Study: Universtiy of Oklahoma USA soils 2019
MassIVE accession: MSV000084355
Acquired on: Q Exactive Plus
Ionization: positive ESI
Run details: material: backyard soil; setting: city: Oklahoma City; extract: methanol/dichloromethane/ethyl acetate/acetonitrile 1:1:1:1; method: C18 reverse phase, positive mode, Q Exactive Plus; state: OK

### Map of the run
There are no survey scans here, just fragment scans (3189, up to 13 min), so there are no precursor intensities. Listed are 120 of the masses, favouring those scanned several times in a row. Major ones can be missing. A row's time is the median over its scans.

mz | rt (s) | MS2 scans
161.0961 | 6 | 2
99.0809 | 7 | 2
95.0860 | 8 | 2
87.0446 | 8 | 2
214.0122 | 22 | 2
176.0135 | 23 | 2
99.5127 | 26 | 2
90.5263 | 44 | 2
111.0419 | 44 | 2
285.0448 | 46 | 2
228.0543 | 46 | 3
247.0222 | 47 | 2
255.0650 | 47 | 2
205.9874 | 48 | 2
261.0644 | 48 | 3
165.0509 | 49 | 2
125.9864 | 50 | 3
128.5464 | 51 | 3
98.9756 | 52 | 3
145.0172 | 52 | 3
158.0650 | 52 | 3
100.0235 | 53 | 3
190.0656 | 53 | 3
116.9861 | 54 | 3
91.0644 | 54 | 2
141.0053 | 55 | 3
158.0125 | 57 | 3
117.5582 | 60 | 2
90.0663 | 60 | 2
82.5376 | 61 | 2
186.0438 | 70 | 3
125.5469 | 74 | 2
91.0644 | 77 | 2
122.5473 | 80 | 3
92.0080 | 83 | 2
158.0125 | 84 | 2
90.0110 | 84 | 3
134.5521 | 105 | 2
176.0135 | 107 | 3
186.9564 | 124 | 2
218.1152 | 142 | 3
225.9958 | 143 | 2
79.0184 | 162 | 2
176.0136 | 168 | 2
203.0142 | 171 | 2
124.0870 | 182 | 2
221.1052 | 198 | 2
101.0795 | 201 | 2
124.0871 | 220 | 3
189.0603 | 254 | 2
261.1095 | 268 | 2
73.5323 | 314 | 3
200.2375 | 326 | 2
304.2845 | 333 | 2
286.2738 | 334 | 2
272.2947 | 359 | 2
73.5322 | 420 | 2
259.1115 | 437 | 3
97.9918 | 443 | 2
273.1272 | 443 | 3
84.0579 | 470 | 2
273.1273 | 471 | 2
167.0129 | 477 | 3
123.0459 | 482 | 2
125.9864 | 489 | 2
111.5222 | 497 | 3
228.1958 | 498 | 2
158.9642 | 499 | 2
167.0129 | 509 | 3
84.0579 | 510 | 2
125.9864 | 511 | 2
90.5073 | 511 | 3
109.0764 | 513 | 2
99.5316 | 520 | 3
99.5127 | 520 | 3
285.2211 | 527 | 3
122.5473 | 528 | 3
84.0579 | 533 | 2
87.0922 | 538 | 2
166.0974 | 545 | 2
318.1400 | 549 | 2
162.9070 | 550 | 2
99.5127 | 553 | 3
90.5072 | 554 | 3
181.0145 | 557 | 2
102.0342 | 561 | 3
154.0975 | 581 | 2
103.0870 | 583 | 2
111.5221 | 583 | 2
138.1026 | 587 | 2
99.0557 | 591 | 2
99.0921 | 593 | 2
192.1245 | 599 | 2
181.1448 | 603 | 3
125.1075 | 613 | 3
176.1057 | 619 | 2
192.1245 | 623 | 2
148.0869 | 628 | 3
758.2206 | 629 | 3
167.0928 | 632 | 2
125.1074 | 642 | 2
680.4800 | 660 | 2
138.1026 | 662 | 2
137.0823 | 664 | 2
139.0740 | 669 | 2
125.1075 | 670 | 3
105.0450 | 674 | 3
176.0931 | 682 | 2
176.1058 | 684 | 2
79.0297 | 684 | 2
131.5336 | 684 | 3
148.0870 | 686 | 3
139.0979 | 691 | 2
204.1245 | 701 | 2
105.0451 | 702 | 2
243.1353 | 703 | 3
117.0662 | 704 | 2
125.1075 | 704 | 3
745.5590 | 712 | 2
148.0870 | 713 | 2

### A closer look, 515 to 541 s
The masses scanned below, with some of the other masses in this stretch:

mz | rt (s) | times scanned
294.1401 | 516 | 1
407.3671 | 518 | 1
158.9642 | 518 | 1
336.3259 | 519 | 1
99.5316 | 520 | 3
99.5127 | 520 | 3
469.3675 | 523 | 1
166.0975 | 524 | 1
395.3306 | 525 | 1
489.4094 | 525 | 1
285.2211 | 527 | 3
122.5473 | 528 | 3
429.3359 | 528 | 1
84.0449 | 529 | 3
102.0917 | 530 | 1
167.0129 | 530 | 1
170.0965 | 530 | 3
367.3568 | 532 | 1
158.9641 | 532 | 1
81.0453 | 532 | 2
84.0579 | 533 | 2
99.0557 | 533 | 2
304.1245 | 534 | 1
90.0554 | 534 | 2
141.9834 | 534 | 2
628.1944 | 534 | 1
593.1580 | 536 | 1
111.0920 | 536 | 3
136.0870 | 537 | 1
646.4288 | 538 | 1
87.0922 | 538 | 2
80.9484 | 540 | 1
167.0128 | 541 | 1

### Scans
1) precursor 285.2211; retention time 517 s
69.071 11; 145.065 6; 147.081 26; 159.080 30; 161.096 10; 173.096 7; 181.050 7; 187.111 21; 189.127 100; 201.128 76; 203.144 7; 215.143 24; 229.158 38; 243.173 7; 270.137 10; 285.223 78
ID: The ion is C20H29O+. (p = 1.00). Likely class: Prenol lipids.
Peak assignments:
- 285.223: C20H29O+ precursor
- 215.143: C15H19O+ (C5H10 lost)
- 203.144: C14H19O+ (C6H10 lost)
- 201.128: C14H17O+ (C6H12 lost)
- 189.127: C13H17O+ (C7H12 lost)
- 187.111: C13H15O+ (C7H14 lost)
- 173.096: C12H13O+ (C8H16 lost)
- 161.096: C11H13O+ (C9H16 lost)
- 159.080: C11H11O+ (C9H18 lost)
- 147.081: C10H11O+ (C10H18 lost)
- 145.065: C10H9O+ (C10H20 lost)
- 69.071: C5H9+

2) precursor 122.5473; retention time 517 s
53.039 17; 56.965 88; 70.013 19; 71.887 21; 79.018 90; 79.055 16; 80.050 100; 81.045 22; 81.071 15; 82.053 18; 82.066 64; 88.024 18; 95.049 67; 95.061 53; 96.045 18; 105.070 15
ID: Not annotated.

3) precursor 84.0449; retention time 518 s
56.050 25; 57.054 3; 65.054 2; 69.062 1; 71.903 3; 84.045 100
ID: The ion is C4H6NO+. A better scan would help confirm this. (p = 0.98).
Peak assignments:
- 84.045: C4H6NO+ precursor
- 56.050: C3H6N+ (CO lost)

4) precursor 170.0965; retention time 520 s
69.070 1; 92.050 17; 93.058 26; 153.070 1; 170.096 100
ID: The ion is C12H12N+. (p = 1.00).
Peak assignments:
- 170.096: C12H12N+ precursor
- 153.070: C12H9+ (NH3 lost)
- 93.058: C6H7N+•
- 92.050: C6H6N+ (C6H6 lost)

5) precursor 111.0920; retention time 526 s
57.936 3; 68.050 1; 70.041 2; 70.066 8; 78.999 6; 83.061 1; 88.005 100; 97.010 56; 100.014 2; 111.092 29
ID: The ion is C6H11N2+. A better scan would help confirm this. Some main peaks are unassigned, so the spectrum may be mixed.

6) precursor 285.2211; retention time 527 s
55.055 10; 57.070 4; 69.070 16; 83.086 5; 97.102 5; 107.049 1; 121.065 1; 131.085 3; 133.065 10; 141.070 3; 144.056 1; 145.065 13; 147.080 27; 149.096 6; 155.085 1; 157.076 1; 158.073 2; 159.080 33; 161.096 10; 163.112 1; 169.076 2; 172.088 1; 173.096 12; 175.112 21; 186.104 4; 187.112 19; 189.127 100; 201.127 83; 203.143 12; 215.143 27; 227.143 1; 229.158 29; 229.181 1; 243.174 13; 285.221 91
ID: The ion is C20H29O+. (p = 1.00). Likely class: Prenol lipids.
Peak assignments:
- 285.221: C20H29O+ precursor
- 243.174: C17H23O+ (C3H6 lost)
- 229.158: C16H21O+ (C4H8 lost)
- 215.143: C15H19O+ (C5H10 lost)
- 203.143: C14H19O+ (C6H10 lost)
- 201.127: C14H17O+ (C6H12 lost)
- 189.127: C13H17O+ (C7H12 lost)
- 187.112: C13H15O+ (C7H14 lost)
- 175.112: C12H15O+ (C8H14 lost)
- 173.096: C12H13O+ (C8H16 lost)
- 161.096: C11H13O+ (C9H16 lost)
- 159.080: C11H11O+ (C9H18 lost)
- 149.096: C10H13O+ (C10H16 lost)
- 147.080: C10H11O+ (C10H18 lost)
- 145.065: C10H9O+ (C10H20 lost)
- 133.065: C9H9O+ (C11H20 lost)
- 97.102: C7H13+ (C13H16O lost)
- 83.086: C6H11+
- 69.070: C5H9+
- 57.070: C4H9+
- 55.055: C4H7+

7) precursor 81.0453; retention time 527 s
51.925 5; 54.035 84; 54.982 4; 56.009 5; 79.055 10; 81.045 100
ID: Ranked ion formulas (unconfirmed): C4H5N2+, score 0.23. Neutral losses: HCN to 54.035. Small ions: 54.035 C3H4N+.

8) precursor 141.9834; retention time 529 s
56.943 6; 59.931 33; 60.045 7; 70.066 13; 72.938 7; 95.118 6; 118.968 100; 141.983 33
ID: Reads as inorganic or metal-containing ion. (p = 0.80)

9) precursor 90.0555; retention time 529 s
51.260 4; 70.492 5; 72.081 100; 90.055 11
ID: The ion is C3H8NO2+. A better scan would help confirm this. Some main peaks are unassigned, so the spectrum may be mixed.

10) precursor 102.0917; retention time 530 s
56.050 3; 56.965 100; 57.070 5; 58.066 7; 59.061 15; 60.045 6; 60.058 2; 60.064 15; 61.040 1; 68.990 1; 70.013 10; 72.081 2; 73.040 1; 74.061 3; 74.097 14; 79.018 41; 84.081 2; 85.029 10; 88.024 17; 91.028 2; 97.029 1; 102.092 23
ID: The ion is C5H12NO+. Possibly formed in the source. Some main peaks are unassigned, so the spectrum may be mixed.

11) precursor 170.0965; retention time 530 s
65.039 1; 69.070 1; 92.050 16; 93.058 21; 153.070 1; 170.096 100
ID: The ion is C12H12N+. (p = 1.00). Likely class: Benzene and substituted derivatives.
Peak assignments:
- 170.096: C12H12N+ precursor
- 93.058: C6H7N+•
- 92.050: C6H6N+ (C6H6 lost)
- 65.039: C5H5+ (C7H7N lost)

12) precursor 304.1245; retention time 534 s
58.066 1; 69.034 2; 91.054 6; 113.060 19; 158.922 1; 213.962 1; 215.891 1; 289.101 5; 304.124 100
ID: Ranked ion formulas (unconfirmed): C9H22NO10+, score 0.41. Small ions: 91.054 C7H7+, 69.034 C4H5O+, 58.066 C3H8N+.

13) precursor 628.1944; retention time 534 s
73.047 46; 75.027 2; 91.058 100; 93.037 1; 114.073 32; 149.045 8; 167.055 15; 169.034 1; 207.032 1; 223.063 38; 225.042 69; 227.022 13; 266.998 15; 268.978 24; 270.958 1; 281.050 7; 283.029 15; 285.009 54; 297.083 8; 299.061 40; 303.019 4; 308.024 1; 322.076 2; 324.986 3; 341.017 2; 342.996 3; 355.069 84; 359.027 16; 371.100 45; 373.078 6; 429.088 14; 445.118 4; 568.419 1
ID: Reads as siloxane background ion. (p = 0.95)

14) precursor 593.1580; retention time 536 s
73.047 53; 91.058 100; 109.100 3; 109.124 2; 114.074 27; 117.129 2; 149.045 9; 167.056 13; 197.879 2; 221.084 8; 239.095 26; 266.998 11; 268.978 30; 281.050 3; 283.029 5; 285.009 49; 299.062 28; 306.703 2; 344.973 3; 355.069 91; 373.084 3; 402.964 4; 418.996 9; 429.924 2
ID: Reads as siloxane background ion. (p = 0.95)

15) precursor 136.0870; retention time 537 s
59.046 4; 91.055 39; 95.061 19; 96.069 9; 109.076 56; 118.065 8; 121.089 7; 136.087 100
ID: The ion is C7H10N3+. (p = 1.00).
Peak assignments:
- 136.087: C7H10N3+ precursor
- 109.076: C6H9N2+ (HCN lost)
- 95.061: C5H7N2+ (C2H3N lost)

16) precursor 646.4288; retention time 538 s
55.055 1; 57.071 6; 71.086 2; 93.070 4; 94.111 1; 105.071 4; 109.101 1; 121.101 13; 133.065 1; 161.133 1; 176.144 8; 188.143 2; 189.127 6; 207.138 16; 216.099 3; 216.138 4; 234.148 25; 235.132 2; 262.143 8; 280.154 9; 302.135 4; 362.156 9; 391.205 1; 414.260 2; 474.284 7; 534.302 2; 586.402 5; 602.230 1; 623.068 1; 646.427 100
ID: Ion formula probably C35H61NNaO8+. A better scan would help confirm this. (p = 0.66).
Peak assignments:
- 646.427: C35H61NNaO8+ precursor
- 534.302: C27H45NNaO8+ (C8H16 lost)
- 474.284: C25H41NNaO6+ (C10H20O2 lost)
- 234.148: C14H20NO2+
- 216.138: C14H18NO+
- 207.138: C13H19O2+
- 189.127: C13H17O+
- 188.143: C13H18N+
- 176.144: C12H18N+
- 161.133: C12H17+
- 133.065: C9H9O+
- 121.101: C9H13+
- 109.101: C8H13+
- 105.071: C8H9+
- 93.070: C7H9+
- 71.086: C5H11+
- 57.071: C4H9+
- 55.055: C4H7+

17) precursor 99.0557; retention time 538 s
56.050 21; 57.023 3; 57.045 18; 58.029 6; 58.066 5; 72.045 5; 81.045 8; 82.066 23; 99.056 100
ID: Ion C4H7N2O+, likely [M+H]+ of C4H6N2O; structure open. (p = 0.91).
Peak assignments:
- 99.056: C4H7N2O+ precursor
- 81.045: C4H5N2+ (H2O lost)
- 72.045: C3H6NO+ (HCN lost)
- 58.029: C2H4NO+ (C2H3N lost)
- 57.045: C2H5N2+ (C2H2O lost)
- 56.050: C3H6N+ (HNCO lost)

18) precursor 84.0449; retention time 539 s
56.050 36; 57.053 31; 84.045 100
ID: Ion C4H6NO+, likely [M+H]+ of C4H5NO; structure open. A better scan would help confirm this. (p = 0.72).
Peak assignments:
- 84.045: C4H6NO+ precursor
- 56.050: C3H6N+ (CO lost)

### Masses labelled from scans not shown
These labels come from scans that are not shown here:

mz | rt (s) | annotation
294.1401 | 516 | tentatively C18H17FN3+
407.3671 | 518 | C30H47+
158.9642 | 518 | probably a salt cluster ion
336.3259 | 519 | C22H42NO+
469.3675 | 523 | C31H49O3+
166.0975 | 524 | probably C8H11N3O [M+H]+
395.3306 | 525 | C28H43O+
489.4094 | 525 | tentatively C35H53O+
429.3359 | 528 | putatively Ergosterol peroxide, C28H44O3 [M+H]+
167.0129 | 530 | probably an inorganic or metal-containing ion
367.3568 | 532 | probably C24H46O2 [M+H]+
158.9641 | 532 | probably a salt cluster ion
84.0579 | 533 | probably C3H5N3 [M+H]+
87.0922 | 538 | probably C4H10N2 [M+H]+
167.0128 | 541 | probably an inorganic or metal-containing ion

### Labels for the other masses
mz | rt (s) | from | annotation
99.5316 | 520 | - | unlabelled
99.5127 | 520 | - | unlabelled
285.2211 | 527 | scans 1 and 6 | C20H29O+
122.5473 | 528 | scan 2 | unlabelled
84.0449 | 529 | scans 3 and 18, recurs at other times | probably C4H5NO [M+H]+ (perhaps background, or a peak's tail)
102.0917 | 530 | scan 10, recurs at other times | probably C5H12NO+ (the spectrum may be mixed) (perhaps background, or a peak's tail)
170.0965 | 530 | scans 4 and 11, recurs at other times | C12H12N+ (perhaps background, or a peak's tail)
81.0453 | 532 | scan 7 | unlabelled
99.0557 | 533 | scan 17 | probably C4H6N2O [M+H]+
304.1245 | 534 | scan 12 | unlabelled
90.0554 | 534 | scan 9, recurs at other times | probably C3H8NO2+ (the spectrum may be mixed) (perhaps background, or a peak's tail)
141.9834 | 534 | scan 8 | probably an inorganic or metal-containing ion
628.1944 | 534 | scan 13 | probably a siloxane background ion
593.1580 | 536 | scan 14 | probably a siloxane background ion
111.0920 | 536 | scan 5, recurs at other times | probably C6H11N2+ (the spectrum may be mixed) (perhaps background, or a peak's tail)
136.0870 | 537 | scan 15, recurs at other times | C7H10N3+ (perhaps background, or a peak's tail)
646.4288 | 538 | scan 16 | tentatively C35H61NNaO8+
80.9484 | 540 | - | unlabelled